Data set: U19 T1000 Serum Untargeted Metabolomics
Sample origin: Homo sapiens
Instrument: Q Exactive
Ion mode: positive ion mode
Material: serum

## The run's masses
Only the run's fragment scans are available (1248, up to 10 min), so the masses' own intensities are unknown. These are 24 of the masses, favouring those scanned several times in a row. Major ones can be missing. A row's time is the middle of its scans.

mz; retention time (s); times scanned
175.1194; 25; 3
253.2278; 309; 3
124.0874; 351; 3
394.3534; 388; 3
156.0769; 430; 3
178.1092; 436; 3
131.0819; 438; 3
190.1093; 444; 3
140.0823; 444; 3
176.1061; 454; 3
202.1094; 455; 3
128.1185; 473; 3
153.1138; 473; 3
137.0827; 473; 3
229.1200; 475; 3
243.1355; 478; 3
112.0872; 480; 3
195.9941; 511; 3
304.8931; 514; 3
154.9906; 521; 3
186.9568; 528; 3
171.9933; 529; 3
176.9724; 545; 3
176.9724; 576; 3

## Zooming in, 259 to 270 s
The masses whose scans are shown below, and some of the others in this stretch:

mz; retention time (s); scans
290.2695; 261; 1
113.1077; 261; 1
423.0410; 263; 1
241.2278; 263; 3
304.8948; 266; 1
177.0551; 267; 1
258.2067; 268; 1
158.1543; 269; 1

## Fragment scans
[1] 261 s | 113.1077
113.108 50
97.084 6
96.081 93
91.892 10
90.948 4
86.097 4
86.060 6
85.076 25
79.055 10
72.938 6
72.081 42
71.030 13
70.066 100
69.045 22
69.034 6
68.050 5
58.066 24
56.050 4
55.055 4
The ion is C6H13N2+. (p = 1.00).
Annotated peaks:
  55.055: C4H7+ loss of C2H6N2
  56.050: C3H6N+ loss of C3H7N
  58.066: C3H8N+ loss of C3H5N
  68.050: C4H6N+ loss of C2H7N
  69.045: C3H5N2+ loss of C3H8
  70.066: C4H8N+ loss of C2H5N
  72.081: C4H10N+ loss of C2H3N
  85.076: C4H9N2+ loss of C2H4
  86.097: C5H12N+ loss of HCN
  96.081: C6H10N+ loss of NH3
  113.108: C6H13N2+ (precursor)

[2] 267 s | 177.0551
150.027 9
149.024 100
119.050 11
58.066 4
The ion is C10H9O3+. Possibly formed in the source. (p = 0.96).
Annotated peaks:
  119.050: C8H7O+ loss of C2H2O2
  149.024: C8H5O3+ loss of C2H4

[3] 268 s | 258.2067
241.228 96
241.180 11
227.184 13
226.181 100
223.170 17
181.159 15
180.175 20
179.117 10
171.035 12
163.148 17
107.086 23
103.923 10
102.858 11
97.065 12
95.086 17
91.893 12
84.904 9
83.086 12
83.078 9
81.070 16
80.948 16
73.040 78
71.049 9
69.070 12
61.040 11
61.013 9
The ion is C14H28NO3+. (p = 0.99).
Annotated peaks:
  69.070: C5H9+
  71.049: C4H7O+
  81.070: C6H9+
  83.086: C6H11+
  95.086: C7H11+
  97.065: C6H9O+
  107.086: C8H11+
  163.148: C12H19+
  180.175: C12H22N+ loss of C2H6O3
  181.159: C12H21O+ loss of C2H7NO2
  223.170: C14H23O2+ loss of H2O + NH3
  226.181: C13H24NO2+ loss of CH4O
  241.180: C14H25O3+ loss of NH3

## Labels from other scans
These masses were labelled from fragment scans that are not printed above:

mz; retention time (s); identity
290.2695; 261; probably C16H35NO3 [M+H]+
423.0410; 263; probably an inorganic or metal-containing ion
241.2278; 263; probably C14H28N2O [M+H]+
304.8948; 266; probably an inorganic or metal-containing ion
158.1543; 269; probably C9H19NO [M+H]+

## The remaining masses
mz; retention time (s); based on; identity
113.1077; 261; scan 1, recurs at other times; C6H13N2+ (perhaps background, or a peak's tail)
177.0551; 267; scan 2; C10H9O3+
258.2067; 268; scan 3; C14H28NO3+